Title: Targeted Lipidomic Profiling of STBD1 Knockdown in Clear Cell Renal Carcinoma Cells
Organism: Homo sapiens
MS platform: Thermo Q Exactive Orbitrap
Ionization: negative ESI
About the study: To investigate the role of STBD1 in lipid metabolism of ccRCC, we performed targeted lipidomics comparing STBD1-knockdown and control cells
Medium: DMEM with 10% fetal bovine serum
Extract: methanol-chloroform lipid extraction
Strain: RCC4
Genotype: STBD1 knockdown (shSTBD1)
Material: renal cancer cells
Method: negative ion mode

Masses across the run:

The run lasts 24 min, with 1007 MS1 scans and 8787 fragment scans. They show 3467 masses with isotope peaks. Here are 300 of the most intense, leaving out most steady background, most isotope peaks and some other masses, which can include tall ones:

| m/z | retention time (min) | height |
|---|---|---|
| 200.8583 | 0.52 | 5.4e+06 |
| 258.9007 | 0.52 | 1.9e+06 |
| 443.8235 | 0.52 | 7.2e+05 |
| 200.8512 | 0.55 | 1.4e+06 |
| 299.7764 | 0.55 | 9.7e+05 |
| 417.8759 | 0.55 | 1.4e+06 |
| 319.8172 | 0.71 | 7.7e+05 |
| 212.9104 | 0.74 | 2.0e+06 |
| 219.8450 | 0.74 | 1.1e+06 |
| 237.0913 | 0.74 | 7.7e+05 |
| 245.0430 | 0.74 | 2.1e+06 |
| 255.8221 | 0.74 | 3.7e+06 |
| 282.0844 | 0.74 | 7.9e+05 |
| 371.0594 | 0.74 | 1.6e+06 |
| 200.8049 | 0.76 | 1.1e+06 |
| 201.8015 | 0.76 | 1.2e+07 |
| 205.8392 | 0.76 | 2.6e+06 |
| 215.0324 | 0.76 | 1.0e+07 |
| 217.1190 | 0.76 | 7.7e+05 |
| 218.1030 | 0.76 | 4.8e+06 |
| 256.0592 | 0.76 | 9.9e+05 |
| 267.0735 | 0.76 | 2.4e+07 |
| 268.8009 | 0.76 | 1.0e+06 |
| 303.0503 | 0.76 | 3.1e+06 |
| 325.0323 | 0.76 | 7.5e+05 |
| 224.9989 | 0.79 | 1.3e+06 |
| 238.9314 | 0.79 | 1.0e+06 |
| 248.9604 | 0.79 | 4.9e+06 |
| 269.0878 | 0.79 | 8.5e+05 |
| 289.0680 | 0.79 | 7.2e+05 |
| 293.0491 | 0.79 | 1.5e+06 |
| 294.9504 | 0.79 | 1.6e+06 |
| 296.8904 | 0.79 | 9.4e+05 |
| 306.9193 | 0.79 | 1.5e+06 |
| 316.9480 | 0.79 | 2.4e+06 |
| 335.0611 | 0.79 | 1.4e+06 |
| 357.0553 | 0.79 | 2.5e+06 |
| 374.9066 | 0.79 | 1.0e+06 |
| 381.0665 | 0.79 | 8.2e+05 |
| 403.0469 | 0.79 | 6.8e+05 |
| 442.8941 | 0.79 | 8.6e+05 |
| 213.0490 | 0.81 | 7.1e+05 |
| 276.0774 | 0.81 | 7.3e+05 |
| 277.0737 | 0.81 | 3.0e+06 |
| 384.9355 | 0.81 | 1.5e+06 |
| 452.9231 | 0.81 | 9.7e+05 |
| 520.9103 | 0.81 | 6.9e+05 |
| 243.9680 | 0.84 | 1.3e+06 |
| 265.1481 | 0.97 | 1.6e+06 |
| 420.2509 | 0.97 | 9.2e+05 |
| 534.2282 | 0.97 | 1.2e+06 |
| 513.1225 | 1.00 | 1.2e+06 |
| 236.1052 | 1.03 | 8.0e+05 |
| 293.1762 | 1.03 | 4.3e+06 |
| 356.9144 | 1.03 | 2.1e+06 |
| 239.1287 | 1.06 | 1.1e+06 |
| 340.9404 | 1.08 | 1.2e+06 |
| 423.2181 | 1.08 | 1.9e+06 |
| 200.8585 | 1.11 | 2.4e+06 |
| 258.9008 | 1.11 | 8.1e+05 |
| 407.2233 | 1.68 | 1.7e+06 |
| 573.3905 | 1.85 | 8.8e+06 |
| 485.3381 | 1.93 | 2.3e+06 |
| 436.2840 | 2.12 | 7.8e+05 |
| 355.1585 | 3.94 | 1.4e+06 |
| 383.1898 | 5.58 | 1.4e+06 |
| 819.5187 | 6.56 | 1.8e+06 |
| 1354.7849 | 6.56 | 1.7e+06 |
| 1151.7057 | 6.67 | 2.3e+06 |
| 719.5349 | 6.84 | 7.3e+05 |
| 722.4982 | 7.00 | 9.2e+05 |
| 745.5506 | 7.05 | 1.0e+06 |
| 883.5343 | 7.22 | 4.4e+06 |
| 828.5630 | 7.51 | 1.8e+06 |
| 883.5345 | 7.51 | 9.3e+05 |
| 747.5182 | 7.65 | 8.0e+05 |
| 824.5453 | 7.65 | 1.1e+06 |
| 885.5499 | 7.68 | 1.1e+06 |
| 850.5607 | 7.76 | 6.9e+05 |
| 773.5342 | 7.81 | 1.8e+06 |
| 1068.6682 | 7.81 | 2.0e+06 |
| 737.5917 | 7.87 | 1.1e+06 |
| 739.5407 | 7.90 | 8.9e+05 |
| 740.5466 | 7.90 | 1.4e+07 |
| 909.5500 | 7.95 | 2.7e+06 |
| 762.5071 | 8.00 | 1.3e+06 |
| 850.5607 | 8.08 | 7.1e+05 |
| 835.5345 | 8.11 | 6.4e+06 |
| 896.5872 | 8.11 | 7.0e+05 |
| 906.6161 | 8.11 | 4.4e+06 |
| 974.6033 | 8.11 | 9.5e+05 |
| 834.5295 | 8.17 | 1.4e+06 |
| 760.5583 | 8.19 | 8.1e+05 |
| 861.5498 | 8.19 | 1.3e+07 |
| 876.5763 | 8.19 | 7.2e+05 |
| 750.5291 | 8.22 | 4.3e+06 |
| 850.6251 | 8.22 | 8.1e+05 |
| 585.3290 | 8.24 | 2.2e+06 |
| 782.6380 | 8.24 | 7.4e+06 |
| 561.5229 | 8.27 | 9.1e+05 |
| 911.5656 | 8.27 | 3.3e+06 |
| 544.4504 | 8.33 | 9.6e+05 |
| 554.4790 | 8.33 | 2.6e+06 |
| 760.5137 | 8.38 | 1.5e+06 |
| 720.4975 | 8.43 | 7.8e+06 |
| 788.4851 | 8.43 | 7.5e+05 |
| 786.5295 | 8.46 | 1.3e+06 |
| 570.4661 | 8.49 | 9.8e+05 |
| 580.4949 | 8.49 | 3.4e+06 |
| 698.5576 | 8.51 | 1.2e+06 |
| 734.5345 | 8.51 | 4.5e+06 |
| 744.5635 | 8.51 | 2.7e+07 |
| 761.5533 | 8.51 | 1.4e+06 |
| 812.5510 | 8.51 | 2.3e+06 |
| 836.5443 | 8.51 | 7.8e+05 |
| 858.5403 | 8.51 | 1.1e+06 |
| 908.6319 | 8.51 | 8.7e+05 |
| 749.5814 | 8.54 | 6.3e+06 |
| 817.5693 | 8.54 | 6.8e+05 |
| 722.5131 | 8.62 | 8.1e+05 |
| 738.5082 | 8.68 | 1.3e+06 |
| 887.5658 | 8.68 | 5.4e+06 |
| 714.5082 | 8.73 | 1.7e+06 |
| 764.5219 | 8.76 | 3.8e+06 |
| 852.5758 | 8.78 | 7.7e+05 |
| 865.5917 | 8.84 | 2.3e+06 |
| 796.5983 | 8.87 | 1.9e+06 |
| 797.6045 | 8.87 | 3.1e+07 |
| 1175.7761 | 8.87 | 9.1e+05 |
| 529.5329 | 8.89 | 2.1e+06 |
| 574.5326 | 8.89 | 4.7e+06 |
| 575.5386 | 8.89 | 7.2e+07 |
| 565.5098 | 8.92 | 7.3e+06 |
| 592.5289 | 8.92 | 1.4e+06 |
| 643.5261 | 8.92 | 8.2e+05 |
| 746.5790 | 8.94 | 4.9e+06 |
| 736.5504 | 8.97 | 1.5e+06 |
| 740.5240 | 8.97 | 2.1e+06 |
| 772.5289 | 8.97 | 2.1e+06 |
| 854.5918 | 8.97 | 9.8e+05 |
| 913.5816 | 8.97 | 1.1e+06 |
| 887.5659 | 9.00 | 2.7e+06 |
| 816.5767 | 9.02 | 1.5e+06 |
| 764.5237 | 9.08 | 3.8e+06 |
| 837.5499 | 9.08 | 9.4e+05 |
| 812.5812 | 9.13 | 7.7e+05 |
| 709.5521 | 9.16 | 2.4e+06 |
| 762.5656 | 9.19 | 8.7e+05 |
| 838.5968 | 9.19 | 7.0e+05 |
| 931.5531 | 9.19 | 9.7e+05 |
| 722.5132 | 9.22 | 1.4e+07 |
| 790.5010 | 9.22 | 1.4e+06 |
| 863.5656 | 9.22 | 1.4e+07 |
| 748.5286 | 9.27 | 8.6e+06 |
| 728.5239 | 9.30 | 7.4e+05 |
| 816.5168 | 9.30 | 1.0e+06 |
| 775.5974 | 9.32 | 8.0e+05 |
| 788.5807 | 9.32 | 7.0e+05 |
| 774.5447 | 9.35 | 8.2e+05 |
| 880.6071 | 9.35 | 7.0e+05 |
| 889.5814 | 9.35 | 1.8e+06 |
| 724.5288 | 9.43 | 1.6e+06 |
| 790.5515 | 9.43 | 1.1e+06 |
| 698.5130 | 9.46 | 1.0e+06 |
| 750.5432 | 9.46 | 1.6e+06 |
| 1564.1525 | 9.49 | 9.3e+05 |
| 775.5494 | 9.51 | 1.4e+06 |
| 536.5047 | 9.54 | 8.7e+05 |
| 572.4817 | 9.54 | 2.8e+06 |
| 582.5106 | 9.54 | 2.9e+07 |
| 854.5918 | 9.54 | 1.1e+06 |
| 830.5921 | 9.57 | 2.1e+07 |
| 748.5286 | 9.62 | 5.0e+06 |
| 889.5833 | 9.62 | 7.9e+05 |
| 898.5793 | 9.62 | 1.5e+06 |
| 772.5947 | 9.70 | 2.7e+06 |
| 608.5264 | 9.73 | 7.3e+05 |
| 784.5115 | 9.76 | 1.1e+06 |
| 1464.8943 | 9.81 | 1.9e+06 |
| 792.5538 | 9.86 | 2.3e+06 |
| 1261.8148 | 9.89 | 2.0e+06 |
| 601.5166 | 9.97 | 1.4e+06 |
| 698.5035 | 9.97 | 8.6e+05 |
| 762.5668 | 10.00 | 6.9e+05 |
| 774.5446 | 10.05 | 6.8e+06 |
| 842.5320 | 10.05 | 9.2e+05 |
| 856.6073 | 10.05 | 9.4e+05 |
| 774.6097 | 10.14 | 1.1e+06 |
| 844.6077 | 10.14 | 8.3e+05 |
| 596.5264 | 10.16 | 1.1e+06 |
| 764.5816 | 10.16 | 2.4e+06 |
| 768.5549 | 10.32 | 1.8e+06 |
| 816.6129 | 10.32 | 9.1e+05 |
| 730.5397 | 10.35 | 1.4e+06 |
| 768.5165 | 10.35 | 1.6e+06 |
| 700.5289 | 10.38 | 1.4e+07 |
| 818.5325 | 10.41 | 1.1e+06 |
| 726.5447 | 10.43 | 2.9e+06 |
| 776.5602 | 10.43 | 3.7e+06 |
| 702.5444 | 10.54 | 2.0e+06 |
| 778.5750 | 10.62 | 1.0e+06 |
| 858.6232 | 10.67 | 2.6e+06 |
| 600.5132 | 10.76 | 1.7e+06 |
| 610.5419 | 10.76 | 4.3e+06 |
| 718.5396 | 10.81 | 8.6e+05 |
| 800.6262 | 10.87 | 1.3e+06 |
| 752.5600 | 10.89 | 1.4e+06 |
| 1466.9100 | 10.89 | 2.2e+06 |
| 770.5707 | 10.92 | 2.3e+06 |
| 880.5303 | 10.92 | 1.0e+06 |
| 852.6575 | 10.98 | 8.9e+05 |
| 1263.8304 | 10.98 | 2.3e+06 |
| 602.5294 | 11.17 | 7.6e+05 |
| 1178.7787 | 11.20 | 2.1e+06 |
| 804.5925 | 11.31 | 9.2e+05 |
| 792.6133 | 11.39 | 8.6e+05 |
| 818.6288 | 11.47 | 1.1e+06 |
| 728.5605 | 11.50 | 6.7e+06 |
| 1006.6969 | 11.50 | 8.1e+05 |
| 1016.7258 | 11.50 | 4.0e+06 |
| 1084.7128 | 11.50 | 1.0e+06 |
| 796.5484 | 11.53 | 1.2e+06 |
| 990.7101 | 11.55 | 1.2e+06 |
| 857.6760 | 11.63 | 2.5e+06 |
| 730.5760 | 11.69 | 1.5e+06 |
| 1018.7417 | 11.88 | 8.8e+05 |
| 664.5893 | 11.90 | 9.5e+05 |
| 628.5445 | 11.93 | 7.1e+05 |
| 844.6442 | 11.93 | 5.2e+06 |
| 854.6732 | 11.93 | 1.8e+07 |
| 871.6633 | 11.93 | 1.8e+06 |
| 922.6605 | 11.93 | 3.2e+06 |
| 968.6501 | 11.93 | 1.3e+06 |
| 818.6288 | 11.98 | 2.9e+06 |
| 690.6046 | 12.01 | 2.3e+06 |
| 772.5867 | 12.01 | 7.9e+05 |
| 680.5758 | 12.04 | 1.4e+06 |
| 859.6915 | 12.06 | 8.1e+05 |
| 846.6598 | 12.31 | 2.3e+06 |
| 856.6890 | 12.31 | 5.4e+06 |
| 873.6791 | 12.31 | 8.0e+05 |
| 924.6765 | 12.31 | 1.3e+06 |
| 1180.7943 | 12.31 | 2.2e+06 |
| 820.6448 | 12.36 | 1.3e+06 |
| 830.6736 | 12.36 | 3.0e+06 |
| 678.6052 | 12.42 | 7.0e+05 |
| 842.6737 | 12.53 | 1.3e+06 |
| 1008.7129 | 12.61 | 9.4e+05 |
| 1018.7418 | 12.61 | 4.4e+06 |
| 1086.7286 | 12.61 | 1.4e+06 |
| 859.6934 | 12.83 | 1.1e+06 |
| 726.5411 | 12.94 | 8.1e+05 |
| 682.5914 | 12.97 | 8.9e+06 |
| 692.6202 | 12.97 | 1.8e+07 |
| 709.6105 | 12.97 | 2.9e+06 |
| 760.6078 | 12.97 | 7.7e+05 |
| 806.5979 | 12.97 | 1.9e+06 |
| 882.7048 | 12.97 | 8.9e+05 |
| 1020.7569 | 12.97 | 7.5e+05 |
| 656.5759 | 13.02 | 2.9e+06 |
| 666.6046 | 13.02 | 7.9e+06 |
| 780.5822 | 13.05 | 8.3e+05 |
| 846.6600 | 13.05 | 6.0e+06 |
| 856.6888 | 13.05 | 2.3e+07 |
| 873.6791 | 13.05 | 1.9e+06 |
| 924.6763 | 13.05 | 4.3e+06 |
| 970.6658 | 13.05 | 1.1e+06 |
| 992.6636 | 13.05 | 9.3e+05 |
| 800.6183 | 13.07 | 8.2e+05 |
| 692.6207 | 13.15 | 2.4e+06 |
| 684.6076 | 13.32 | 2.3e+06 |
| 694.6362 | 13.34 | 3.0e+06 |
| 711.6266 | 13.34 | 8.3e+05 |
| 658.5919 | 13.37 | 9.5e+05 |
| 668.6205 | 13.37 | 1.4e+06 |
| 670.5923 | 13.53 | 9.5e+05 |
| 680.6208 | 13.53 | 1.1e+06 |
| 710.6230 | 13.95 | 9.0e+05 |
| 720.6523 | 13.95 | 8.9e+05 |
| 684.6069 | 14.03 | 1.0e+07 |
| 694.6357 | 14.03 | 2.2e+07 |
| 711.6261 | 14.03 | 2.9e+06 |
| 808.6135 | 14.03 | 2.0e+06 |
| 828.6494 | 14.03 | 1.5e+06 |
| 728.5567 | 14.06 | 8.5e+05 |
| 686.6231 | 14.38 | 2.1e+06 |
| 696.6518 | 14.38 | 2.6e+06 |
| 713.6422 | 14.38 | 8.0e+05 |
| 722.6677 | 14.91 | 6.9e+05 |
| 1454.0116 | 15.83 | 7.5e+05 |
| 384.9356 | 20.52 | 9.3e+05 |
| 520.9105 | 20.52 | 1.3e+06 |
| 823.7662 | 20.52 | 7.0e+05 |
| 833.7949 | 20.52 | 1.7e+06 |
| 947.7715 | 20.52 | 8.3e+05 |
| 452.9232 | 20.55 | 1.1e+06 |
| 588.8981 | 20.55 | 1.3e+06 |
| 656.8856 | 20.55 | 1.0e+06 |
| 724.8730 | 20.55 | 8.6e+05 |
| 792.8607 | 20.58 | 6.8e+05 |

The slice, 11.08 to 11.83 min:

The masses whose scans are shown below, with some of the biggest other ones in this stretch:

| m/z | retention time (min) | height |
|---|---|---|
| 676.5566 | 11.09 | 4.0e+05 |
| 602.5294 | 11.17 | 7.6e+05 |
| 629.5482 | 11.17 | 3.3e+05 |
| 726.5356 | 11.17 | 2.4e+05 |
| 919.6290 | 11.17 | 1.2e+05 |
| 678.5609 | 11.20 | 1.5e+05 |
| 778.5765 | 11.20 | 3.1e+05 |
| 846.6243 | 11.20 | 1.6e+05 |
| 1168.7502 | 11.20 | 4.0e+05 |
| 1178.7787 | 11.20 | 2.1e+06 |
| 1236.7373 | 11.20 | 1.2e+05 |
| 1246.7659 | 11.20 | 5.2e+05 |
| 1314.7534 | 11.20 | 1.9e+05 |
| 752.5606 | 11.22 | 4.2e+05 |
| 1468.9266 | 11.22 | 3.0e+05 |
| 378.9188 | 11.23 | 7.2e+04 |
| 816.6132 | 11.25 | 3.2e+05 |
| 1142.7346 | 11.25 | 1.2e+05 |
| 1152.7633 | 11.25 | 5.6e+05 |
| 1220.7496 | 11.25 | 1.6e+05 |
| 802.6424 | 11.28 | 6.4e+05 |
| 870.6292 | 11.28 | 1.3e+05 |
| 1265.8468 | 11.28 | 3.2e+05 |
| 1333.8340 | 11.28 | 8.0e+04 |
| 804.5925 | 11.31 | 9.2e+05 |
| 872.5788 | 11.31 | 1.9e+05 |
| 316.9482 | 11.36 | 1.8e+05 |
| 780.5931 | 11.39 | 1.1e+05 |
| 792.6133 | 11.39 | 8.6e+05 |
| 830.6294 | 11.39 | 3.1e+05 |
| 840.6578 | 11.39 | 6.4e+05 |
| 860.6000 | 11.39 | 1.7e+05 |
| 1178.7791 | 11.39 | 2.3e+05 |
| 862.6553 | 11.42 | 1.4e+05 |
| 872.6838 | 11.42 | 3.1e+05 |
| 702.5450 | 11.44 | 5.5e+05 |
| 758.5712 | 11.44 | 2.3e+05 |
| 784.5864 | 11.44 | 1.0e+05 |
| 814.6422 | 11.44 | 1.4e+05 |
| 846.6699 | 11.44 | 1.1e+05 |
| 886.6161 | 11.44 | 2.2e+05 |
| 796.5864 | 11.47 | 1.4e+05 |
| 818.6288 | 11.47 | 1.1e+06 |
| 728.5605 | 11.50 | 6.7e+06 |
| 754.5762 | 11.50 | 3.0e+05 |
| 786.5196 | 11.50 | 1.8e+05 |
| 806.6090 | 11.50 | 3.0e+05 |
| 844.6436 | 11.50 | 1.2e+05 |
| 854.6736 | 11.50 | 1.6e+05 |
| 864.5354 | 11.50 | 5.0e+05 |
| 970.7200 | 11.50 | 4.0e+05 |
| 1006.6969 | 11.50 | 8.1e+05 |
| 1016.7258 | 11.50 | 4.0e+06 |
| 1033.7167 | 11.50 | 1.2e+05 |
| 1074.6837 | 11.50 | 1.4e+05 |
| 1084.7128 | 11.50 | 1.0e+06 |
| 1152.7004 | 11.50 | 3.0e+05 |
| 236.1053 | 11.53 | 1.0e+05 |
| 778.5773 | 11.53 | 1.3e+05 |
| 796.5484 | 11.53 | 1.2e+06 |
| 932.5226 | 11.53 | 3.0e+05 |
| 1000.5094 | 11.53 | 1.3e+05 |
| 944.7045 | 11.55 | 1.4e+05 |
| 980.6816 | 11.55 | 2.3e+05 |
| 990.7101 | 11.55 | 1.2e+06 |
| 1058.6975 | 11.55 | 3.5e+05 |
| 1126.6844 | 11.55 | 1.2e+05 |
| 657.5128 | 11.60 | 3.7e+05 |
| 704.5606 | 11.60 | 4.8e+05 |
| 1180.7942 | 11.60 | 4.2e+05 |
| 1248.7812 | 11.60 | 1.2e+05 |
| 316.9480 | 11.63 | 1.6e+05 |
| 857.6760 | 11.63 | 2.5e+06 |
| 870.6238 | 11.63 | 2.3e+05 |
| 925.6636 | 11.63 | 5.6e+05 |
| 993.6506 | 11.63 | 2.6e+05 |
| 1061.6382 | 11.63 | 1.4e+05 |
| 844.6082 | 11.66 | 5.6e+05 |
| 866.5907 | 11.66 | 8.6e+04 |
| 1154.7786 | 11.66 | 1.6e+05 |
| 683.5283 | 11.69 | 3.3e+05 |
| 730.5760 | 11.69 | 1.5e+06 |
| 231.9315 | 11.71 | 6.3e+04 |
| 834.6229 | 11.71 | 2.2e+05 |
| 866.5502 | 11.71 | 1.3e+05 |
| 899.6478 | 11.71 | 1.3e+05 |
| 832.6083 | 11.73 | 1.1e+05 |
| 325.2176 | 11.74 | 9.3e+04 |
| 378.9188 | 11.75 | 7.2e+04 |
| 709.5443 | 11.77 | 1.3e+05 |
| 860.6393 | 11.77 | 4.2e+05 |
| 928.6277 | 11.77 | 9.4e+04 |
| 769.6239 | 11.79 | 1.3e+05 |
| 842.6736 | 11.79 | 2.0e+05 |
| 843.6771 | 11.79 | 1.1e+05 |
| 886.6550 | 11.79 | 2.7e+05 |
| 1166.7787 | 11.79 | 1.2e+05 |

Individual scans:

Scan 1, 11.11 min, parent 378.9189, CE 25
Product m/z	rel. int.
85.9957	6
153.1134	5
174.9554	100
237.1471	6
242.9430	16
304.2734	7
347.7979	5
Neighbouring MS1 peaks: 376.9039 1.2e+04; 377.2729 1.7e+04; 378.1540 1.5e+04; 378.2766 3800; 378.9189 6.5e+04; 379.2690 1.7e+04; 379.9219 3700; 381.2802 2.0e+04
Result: Reads as inorganic or metal-containing ion.

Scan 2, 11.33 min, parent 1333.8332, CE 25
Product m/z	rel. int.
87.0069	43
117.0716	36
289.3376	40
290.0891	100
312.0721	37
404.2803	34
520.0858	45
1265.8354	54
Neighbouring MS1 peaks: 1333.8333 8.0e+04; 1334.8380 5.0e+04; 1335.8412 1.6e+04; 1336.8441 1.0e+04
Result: Tentative composition C66H122N2NaO23-. This ion alone may not settle the call.
Peak formulas, by exact mass: 87.0069: CH4NaO3-; 117.0716: C9H9-; 290.0891: C12H15N2NaO5-•; 312.0721: C13H14NO8-; 404.2803: C24H38NO4-

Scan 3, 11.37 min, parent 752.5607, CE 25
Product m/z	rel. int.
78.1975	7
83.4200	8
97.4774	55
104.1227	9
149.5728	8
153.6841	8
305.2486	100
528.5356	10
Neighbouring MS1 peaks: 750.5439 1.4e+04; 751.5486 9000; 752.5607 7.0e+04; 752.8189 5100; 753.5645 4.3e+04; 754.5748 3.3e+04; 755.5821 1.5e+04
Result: Likely formula C43H80NO7P ([M-H]-, ion C43H79NO7P-). Class: Glycerophospholipids.
Peak formulas, by exact mass: 305.2486: C20H33O2-; 528.5356: C33H70NO3-

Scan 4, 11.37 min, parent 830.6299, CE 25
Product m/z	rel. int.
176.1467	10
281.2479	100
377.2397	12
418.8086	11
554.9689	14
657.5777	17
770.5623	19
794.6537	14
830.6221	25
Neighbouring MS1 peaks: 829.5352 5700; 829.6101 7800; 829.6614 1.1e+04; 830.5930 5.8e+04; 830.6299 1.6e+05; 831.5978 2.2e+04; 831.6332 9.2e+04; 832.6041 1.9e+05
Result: A weak lead: PE O-40:2, C45H88NO7P, [M+HCOO]-. This scan alone may not settle the call.
Peak formulas, by exact mass: 281.2479: C18H33O2-; 830.6221: C46H89NO9P- (precursor)

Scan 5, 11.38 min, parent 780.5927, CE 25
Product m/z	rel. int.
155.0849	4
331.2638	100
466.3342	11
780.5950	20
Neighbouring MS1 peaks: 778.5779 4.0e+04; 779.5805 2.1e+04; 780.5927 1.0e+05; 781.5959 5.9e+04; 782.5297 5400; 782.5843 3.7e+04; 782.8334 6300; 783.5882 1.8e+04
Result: Likely formula C45H84NO7P ([M-H]-, ion C45H83NO7P-). This scan alone may not settle the call.
Peak formulas, by exact mass: 155.0849: C5H16O3P-; 331.2638: C22H35O2-; 780.5950: C45H83NO7P- (precursor)

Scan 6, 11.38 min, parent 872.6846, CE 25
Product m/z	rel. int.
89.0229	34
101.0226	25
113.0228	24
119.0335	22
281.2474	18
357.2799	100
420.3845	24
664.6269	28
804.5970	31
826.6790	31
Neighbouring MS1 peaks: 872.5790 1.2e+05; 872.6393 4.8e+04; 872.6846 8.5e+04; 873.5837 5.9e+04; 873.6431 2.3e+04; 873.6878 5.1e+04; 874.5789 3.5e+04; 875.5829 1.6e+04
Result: Tentative composition C49H94NO11-. The spectrum may be mixed.

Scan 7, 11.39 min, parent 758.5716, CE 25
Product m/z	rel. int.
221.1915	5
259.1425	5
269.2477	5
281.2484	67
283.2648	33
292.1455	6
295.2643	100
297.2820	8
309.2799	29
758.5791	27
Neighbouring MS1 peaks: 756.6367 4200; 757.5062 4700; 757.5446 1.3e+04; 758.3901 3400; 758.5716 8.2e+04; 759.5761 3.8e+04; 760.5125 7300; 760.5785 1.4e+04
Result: Likely formula C42H82NO8P ([M-H]-, ion C42H81NO8P-). Class: Glycerophospholipids.
Peak formulas, by exact mass: 221.1915: C15H25O-; 269.2477: C17H33O2-; 281.2484: C18H33O2-; 283.2648: C18H35O2-; 295.2643: C19H35O2-; 309.2799: C20H37O2-; 758.5791: C42H81NO8P- (precursor)

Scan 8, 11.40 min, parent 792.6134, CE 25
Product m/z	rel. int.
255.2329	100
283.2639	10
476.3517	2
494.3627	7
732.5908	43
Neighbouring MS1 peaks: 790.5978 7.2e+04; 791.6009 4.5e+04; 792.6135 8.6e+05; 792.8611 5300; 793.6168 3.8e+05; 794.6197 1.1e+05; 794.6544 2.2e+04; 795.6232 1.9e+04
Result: A weak lead: PC O-34:0, C42H86NO7P, [M+HCOO]-.
Peak formulas, by exact mass: 255.2329: C16H31O2-; 283.2639: C18H35O2-; 494.3627: C25H53NO6P-; 732.5908: C41H83NO7P- (C2H4O2 lost)

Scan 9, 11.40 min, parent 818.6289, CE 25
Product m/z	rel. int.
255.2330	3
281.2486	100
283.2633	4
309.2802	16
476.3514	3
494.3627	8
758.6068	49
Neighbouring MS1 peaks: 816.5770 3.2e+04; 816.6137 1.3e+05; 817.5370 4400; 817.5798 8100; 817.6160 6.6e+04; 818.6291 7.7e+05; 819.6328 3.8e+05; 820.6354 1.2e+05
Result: A weak lead: PC O-36:1, C44H88NO7P, [M+HCOO]-.
Peak formulas, by exact mass: 281.2486: C18H33O2-; 283.2633: C18H35O2-; 309.2802: C20H37O2-; 494.3627: C25H53NO6P-; 758.6068: C43H85NO7P- (C2H4O2 lost)

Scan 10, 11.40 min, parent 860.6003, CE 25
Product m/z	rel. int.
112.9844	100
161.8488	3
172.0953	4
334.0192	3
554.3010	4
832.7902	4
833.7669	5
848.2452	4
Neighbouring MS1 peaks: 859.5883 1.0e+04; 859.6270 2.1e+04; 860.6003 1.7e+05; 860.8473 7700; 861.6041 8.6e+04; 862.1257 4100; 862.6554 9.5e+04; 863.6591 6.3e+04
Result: Elutes with scan 8, and the two masses fit one molecule, C42H86NO7P, as [M+HCOO]- there and [M+HCOO+HCOONa]- here. The ion is then C44H88NNaO11P-.

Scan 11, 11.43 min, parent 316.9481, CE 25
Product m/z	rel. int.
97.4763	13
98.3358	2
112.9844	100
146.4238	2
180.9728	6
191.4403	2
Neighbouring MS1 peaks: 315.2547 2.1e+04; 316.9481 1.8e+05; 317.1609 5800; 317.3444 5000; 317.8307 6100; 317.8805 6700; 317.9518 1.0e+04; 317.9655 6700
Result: Reads as salt cluster ion (C5HO6F6Na2-).

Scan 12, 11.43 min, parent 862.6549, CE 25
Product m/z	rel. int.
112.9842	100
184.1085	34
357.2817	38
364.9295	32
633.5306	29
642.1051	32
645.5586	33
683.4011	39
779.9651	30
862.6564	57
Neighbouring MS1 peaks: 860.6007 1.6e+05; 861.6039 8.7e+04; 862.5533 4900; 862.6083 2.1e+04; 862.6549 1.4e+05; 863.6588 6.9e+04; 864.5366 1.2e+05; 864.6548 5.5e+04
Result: Tentative composition C47H93NO10P-. This scan alone may not settle the call. Much of the strong signal is not assigned to this ion.

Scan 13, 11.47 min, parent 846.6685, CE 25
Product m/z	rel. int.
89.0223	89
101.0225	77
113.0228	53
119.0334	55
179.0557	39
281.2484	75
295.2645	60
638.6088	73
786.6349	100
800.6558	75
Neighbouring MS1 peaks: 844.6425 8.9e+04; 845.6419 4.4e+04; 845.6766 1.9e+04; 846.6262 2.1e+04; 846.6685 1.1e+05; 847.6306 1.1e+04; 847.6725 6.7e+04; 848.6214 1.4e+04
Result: Tentative composition C47H92NO11-. This scan alone may not settle the call. Much of the strong signal is not assigned to this ion.

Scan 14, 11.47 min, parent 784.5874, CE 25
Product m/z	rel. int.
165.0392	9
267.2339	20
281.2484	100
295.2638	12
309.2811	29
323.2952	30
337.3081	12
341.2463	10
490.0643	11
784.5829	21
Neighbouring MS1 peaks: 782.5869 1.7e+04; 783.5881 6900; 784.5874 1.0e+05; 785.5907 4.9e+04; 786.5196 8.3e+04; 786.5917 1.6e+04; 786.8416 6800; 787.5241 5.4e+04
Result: Tentative composition C44H83NO8P-.
Peak formulas, by exact mass: 281.2484: C18H33O2-; 295.2638: C19H35O2-; 323.2952: C21H39O2-; 341.2463: C16H38O5P-; 784.5829: C44H83NO8P- (precursor)

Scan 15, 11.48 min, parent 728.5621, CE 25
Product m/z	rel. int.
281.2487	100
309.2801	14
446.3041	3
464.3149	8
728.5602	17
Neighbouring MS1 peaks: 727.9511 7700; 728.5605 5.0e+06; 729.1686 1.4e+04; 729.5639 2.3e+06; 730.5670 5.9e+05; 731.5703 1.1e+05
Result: Likely formula C41H80NO7P ([M-H]-, ion C41H79NO7P-). Class: Glycerophospholipids.
Peak formulas, by exact mass: 281.2487: C18H33O2-; 309.2801: C20H37O2-; 464.3149: C23H47NO6P-; 728.5602: C41H79NO7P- (precursor)

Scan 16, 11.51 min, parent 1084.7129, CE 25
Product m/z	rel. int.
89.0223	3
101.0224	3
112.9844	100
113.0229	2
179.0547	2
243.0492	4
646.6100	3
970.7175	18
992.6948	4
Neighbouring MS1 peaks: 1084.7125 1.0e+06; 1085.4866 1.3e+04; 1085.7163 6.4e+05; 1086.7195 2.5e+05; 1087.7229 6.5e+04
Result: Ion formula C56H103NNaO17-; adduct and structure open. This ion alone may not settle the call.

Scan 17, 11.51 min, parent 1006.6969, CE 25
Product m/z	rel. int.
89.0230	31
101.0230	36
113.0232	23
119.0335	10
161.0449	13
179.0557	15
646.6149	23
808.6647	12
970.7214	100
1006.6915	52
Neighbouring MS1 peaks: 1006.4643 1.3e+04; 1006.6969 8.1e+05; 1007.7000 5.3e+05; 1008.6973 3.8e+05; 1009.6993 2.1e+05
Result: Likely formula C54H101NO13 ([M+Cl]-, ion C54H101ClNO13-).
Peak formulas, by exact mass: 161.0449: C6H9O5-; 179.0557: C6H11O6-; 646.6149: C42H80NO3-; 970.7214: C54H100NO13- (HCl lost); 1006.6915: C54H101ClNO13- (precursor)

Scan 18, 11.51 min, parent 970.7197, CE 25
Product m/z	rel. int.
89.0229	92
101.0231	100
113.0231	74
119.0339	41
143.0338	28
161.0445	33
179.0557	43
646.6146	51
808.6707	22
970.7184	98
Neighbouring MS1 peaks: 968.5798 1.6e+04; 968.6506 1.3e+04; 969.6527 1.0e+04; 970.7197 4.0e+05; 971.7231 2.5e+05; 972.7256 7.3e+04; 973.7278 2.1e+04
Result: Comes out with scan 17, and together they fit one molecule, C54H101NO13, as [M+Cl]- there and [M-H]- here. The ion is then C54H100NO13-.

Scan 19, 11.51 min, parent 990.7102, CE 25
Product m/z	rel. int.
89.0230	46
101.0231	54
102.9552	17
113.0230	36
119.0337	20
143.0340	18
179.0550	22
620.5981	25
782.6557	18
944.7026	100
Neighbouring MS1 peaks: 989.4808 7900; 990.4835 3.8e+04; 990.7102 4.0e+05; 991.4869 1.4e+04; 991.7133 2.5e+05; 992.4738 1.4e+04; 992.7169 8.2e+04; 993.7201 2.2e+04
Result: Ion formula C53H100NO15-; adduct and structure open.

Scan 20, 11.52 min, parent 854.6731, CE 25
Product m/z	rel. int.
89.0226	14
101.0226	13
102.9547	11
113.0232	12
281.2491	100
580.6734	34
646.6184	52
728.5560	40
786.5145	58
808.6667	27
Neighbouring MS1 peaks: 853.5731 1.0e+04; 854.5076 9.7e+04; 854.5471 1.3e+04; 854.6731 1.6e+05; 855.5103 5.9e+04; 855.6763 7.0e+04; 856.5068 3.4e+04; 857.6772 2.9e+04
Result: Ion formula C49H92NO10-; adduct and structure open.

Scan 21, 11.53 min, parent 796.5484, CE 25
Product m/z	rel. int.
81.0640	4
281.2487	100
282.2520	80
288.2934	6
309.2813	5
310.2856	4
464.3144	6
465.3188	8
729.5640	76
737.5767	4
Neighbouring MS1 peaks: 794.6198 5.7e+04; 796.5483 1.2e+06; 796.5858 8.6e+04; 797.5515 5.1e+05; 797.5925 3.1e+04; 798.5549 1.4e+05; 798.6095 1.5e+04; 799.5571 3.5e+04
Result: Elutes with scan 15, and together they fit one molecule, C41H80NO7P, as [M-H]- there and [M-H+HCOONa]- here. The ion is then C42H80NNaO9P-.

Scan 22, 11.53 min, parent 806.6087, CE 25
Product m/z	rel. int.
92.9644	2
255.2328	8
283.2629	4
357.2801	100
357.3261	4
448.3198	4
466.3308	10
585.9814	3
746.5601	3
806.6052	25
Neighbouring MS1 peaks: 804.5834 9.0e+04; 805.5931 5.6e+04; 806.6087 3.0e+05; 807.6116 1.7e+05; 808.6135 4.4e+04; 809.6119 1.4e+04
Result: Probably PE O-42:5, C47H86NO7P, as [M-H]-.
Peak formulas, by exact mass: 255.2328: C16H31O2-; 357.2801: C24H37O2-; 448.3198: C23H47NO5P-; 466.3308: C23H49NO6P-; 806.6052: C47H85NO7P- (precursor)

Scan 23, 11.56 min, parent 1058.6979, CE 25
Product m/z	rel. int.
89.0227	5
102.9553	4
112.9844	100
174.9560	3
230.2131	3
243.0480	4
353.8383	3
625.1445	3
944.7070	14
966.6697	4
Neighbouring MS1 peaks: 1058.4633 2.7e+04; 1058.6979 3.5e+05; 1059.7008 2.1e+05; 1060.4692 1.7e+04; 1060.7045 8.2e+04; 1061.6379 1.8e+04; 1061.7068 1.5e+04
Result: Comes out with scan 19, and the two masses fit one molecule, C52H99NO13, as [M+HCOO]- there and [M+HCOO+HCOONa]- here. That would make the ion C54H101NNaO17-.

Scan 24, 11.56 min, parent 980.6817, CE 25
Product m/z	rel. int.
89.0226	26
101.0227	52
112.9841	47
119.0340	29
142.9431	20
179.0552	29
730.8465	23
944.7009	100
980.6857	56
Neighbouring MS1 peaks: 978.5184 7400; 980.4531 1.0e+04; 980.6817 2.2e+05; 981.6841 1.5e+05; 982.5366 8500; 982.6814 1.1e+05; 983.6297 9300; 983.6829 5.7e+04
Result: Comes out with scan 19, and together they fit one molecule, C52H99NO13, as [M+HCOO]- there and [M+Cl]- here. So this ion is probably C52H99ClNO13-.

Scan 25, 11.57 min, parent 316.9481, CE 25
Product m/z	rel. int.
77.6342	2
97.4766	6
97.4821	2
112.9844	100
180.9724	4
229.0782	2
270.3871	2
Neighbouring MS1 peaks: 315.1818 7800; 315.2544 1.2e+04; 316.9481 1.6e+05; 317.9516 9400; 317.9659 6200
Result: Reads as inorganic or metal-containing ion. This scan alone may not settle the call.

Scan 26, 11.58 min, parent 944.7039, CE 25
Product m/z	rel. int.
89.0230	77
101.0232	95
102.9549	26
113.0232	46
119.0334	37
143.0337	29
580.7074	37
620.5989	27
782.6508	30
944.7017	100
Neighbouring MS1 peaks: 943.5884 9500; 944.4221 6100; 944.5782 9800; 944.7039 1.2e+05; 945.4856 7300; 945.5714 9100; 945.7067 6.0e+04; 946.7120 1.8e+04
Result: Comes out with scan 19, and together they fit one molecule, C52H99NO13, as [M+HCOO]- there and [M-H]- here. So this ion is probably C52H98NO13-.

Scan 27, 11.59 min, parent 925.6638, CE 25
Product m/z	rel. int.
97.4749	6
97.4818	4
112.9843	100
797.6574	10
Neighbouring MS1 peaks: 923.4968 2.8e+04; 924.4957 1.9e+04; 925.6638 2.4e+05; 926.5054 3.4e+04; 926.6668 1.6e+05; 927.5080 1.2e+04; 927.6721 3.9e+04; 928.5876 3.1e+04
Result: Tentative composition C49H95N2NaO10P-. This ion alone may not settle the call.

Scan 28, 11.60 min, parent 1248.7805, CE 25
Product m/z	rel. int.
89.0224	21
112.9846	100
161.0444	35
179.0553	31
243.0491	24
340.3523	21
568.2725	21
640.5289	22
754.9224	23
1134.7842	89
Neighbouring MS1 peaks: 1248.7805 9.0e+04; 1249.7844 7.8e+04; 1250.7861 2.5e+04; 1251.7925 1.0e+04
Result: Tentative composition C62H115NNaO22-. This ion alone may not settle the call.

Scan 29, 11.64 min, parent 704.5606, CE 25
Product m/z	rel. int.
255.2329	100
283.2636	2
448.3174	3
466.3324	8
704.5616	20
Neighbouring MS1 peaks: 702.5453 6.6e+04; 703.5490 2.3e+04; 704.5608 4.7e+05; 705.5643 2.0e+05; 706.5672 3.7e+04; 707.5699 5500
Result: Likely formula C39H80NO7P ([M-H]-, ion C39H79NO7P-). Class: Glycerophospholipids.
Peak formulas, by exact mass: 255.2329: C16H31O2-; 704.5616: C39H79NO7P- (precursor)

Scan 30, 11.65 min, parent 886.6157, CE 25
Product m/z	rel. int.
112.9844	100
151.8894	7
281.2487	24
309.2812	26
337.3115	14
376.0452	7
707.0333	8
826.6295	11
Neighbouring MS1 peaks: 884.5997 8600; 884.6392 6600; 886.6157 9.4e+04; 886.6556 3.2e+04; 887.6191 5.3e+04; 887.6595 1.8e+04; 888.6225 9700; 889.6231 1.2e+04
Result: This mass peaks at the same time as that of scan 9, and the two masses fit one molecule, C44H88NO7P, as [M+HCOO]- there and [M+HCOO+HCOONa]- here. That would make the ion C46H90NNaO11P-.

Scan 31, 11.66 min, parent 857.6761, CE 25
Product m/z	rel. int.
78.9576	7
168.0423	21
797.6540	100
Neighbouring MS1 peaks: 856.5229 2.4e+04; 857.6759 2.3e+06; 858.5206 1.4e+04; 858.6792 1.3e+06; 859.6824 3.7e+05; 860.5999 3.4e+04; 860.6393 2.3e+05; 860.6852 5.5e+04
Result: [M+HCOO]- of SM 42:2;O2, C47H93N2O6P.
Peak formulas, by exact mass: 168.0423: C4H11NO4P-; 797.6540: C46H90N2O6P- (C2H4O2 lost)

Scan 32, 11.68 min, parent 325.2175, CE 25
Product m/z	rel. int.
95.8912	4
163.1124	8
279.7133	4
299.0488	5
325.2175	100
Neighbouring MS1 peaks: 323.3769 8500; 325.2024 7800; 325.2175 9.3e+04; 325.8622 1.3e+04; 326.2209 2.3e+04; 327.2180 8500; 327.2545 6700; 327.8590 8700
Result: Tentative composition C22H29O2-.

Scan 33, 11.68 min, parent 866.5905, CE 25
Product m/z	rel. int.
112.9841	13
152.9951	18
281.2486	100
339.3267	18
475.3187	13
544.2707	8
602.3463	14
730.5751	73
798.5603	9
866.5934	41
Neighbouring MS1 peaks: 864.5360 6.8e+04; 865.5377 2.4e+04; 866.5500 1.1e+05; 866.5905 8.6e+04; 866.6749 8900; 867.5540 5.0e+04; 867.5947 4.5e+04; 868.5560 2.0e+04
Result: Probably PS 40:1, C46H88NO10P, as [M+Na-2H]-. This ion alone may not settle the call. The spectrum may be mixed.
Peak formulas, by exact mass: 281.2486: C18H33O2-; 339.3267: C22H43O2-; 602.3463: C30H53NO9P-; 866.5934: C46H86NNaO10P- (precursor)

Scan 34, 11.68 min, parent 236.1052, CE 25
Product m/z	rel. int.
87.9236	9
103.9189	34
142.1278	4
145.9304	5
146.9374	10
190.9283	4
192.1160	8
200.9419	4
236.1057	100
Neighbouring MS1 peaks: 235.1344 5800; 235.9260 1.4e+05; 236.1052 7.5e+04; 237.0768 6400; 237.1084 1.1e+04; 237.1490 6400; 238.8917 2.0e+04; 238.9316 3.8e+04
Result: Reads as inorganic or metal-containing ion. The spectrum may be mixed.

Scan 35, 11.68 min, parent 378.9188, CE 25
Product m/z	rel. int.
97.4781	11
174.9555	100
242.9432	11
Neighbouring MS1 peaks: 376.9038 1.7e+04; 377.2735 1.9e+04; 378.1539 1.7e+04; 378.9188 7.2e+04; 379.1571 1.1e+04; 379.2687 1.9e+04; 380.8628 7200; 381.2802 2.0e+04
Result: Reads as inorganic or metal-containing ion.

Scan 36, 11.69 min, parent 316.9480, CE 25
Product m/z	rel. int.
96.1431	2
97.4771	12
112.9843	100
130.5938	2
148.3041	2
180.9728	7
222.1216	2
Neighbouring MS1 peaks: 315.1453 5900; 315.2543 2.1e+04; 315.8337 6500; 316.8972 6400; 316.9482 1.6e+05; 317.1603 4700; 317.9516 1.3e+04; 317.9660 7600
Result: Reads as inorganic or metal-containing ion. This scan alone may not settle the call.

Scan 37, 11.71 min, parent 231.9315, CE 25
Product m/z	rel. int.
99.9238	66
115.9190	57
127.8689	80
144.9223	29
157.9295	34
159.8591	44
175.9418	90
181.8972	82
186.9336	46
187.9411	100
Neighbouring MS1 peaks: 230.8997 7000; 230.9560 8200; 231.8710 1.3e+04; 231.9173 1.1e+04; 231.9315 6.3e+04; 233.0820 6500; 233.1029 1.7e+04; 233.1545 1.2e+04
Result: Reads as inorganic or metal-containing ion.

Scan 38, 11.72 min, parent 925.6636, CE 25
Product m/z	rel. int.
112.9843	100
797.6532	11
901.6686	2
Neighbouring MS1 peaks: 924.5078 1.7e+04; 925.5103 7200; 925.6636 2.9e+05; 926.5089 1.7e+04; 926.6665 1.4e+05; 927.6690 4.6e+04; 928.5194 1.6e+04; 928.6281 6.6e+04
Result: Elutes with scan 31, and together they fit one molecule, C47H93N2O6P, as [M+HCOO]- there and [M+HCOO+HCOONa]- here. So this ion is probably C49H95N2NaO10P-.

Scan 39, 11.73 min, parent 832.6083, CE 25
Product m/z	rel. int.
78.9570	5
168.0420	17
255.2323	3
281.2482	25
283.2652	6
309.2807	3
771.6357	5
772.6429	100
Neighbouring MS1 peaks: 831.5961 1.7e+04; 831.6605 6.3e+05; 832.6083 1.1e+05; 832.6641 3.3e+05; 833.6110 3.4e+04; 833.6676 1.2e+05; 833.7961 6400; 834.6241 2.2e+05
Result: Tentative composition C45H87NO10P-. Much of the strong signal is not assigned to this ion. The spectrum may be mixed.

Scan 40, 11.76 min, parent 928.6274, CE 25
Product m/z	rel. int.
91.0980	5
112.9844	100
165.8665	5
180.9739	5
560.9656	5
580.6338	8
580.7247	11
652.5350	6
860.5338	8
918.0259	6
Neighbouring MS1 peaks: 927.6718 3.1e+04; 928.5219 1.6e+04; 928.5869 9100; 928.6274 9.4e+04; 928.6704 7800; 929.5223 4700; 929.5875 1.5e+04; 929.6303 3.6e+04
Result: Tentative composition C48H92NNaO12P-. This ion alone may not settle the call.

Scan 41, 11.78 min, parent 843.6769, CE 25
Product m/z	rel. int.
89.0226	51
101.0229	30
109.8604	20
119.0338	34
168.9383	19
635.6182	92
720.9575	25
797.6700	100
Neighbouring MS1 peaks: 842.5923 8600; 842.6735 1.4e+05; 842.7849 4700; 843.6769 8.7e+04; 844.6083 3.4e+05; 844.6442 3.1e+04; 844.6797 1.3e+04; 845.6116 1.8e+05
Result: Ion formula C48H92NO10-; adduct and structure open. The selected precursor is its M+1 isotope peak.

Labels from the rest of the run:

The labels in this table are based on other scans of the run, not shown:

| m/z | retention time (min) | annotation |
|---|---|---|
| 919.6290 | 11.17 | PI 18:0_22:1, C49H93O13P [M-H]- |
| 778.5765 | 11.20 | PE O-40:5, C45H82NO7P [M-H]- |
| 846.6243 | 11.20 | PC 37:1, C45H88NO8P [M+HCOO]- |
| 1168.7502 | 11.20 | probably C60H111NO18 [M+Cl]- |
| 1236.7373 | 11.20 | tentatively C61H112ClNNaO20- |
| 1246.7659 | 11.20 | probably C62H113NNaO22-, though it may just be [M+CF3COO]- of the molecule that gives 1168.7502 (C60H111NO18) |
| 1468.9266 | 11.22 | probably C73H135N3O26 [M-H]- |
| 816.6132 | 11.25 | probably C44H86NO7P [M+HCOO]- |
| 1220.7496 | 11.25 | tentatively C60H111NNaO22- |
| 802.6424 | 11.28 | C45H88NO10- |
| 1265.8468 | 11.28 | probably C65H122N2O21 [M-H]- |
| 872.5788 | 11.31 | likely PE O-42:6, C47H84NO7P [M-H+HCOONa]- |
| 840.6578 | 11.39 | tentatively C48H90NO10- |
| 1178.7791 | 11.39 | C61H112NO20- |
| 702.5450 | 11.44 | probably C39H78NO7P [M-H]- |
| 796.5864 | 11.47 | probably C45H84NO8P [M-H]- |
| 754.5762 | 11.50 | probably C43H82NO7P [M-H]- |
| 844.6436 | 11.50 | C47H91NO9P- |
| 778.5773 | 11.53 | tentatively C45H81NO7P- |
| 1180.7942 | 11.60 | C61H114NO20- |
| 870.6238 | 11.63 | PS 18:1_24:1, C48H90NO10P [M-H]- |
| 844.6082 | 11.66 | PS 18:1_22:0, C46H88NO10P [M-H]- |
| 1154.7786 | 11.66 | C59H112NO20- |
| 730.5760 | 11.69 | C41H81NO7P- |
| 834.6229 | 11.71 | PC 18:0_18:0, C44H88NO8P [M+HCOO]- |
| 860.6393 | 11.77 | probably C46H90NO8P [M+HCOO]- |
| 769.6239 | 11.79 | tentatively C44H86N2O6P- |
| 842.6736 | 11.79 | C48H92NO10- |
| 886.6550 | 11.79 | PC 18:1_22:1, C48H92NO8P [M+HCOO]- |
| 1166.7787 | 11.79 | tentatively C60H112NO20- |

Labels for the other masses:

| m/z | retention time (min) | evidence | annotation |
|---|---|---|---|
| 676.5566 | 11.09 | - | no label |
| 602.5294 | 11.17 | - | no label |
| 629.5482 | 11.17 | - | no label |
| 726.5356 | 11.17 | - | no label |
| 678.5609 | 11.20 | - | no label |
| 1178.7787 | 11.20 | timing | probably [M+HCOO]- of the molecule that gives 1168.7502 (C60H111NO18) |
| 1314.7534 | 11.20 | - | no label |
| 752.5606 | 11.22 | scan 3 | probably C43H80NO7P [M-H]- |
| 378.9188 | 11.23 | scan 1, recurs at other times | probably an inorganic or metal-containing ion (perhaps background, or a peak's tail) |
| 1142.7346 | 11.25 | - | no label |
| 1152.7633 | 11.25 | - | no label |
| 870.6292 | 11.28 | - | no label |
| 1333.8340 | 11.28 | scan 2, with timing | probably [M-H+HCOONa]- of the molecule that gives 1265.8468 (C65H122N2O21) |
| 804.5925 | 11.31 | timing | probably [M-H]- of the molecule that gives 872.5788 (likely PE O-42:6) |
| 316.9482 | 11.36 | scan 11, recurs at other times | probably a salt cluster ion (perhaps background, or a peak's tail) |
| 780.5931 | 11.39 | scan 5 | probably C45H84NO7P [M-H]- |
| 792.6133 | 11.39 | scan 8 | tentatively PC O-34:0, C42H86NO7P [M+HCOO]- |
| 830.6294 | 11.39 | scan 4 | tentatively PE O-40:2, C45H88NO7P [M+HCOO]- |
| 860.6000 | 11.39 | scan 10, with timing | probably [M+HCOO+HCOONa]- of the molecule that gives 792.6133 (tentatively PC O-34:0) |
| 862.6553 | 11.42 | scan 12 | tentatively C47H93NO10P- (the spectrum may be mixed) |
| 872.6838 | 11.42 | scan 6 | tentatively C49H94NO11- (the spectrum may be mixed) |
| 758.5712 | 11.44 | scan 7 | probably C42H82NO8P [M-H]- |
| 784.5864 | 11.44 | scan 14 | tentatively C44H83NO8P- |
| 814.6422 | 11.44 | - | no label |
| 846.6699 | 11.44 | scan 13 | tentatively C47H92NO11- (the spectrum may be mixed) |
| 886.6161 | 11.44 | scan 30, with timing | probably [M+HCOO+HCOONa]- of the molecule that gives 818.6288 (tentatively PC O-36:1) |
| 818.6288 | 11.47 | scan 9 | tentatively PC O-36:1, C44H88NO7P [M+HCOO]- |
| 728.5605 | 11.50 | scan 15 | probably C41H80NO7P [M-H]- |
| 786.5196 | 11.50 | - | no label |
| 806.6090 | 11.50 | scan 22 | likely PE O-42:5, C47H86NO7P [M-H]- |
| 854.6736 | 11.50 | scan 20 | probably C49H92NO10- |
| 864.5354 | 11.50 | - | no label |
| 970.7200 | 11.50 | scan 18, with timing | probably [M-H]- of the molecule that gives 1006.6969 (C54H101NO13) |
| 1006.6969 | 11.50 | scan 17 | probably C54H101NO13 [M+Cl]- |
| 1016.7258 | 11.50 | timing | probably [M+HCOO]- of the molecule that gives 1006.6969 (C54H101NO13) |
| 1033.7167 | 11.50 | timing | probably [M+NO3]- of the molecule that gives 1006.6969 (C54H101NO13) |
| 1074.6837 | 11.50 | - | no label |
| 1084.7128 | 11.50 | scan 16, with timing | probably C56H103NNaO17-, though it may just be [M+CF3COO]- of the molecule that gives 1006.6969 (C54H101NO13) |
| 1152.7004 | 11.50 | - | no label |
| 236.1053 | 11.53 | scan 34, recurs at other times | probably an inorganic or metal-containing ion (perhaps background, or a peak's tail) |
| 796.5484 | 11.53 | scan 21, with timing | probably [M-H+HCOONa]- of the molecule that gives 728.5605 (C41H80NO7P) |
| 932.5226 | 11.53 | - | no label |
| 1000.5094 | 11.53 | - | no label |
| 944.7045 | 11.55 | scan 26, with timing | probably [M-H]- of the molecule that gives 990.7101 (C52H99NO13) |
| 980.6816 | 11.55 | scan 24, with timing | probably [M+Cl]- of the molecule that gives 990.7101 (C52H99NO13) |
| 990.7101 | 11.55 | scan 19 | probably C53H100NO15-, which with 944.7045, 980.6816 and 1058.6975 fits [M+HCOO]- of C52H99NO13 |
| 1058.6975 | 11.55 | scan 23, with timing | probably [M+HCOO+HCOONa]- of the molecule that gives 990.7101 (C52H99NO13) |
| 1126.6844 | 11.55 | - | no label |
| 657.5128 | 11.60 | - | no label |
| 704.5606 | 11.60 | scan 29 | probably C39H80NO7P [M-H]- |
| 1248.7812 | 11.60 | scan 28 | tentatively C62H115NNaO22- |
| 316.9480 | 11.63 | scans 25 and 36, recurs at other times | probably an inorganic or metal-containing ion (perhaps background, or a peak's tail) |
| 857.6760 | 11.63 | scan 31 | SM 42:2;O2, C47H93N2O6P [M+HCOO]- |
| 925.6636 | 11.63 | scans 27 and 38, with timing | probably [M+HCOO+HCOONa]- of the molecule that gives 857.6760 (SM 42:2;O2) |
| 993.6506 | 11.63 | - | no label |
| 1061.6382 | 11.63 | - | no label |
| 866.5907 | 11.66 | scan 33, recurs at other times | likely PS 40:1, C46H88NO10P [M+Na-2H]- (the spectrum may be mixed) (perhaps background, or a peak's tail) |
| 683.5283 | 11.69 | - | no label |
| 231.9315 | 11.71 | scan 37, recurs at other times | probably an inorganic or metal-containing ion (perhaps background, or a peak's tail) |
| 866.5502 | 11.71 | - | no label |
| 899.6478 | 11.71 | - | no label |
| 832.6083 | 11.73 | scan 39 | tentatively C45H87NO10P- (the spectrum may be mixed) |
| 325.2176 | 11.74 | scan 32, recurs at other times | tentatively C22H29O2- (perhaps background, or a peak's tail) |
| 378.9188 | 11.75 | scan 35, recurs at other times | probably an inorganic or metal-containing ion (perhaps background, or a peak's tail) |
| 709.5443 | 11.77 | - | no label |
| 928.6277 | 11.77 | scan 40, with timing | probably [M+HCOO+HCOONa]- of the molecule that gives 860.6393 (C46H90NO8P) |
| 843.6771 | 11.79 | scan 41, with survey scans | probably an isotope peak of 842.6736 |

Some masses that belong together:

- At 11.20 min, 2 masses probably come from one molecule, C60H111NO18: 1168.7502 [M+Cl]- and 1178.7787 [M+HCOO]-.
- At 11.28 min, 2 masses probably come from one molecule, C65H122N2O21: 1265.8468 [M-H]- and 1333.8340 [M-H+HCOONa]-.
- At 11.31 min, 2 masses probably come from one molecule, likely PE O-42:6 (C47H84NO7P): 872.5788 [M-H+HCOONa]- and 804.5925 [M-H]-.
- At 11.39 min, 2 masses probably come from one molecule, tentatively PC O-34:0 (C42H86NO7P): 792.6133 [M+HCOO]- and 860.6000 [M+HCOO+HCOONa]-.
- At 11.47 min, 2 masses probably come from one molecule, tentatively PC O-36:1 (C44H88NO7P): 818.6288 [M+HCOO]- and 886.6161 [M+HCOO+HCOONa]-.
- At 11.50 min, 2 masses probably come from one molecule, C41H80NO7P: 728.5605 [M-H]- and 796.5484 [M-H+HCOONa]-.
- At 11.50 min, 4 masses probably come from one molecule, C54H101NO13: 1006.6969 [M+Cl]-, 970.7200 [M-H]-, 1016.7258 [M+HCOO]- and 1033.7167 [M+NO3]-.
- At 11.55 min, 4 masses probably come from one molecule, C52H99NO13: 990.7101 [M+HCOO]-, 944.7045 [M-H]-, 980.6816 [M+Cl]- and 1058.6975 [M+HCOO+HCOONa]-.
- At 11.63 min, 2 masses probably come from one molecule, SM 42:2;O2 (C47H93N2O6P): 857.6760 [M+HCOO]- and 925.6636 [M+HCOO+HCOONa]-.
- At 11.77 min, 2 masses probably come from one molecule, C46H90NO8P: 860.6393 [M+HCOO]- and 928.6277 [M+HCOO+HCOONa]-.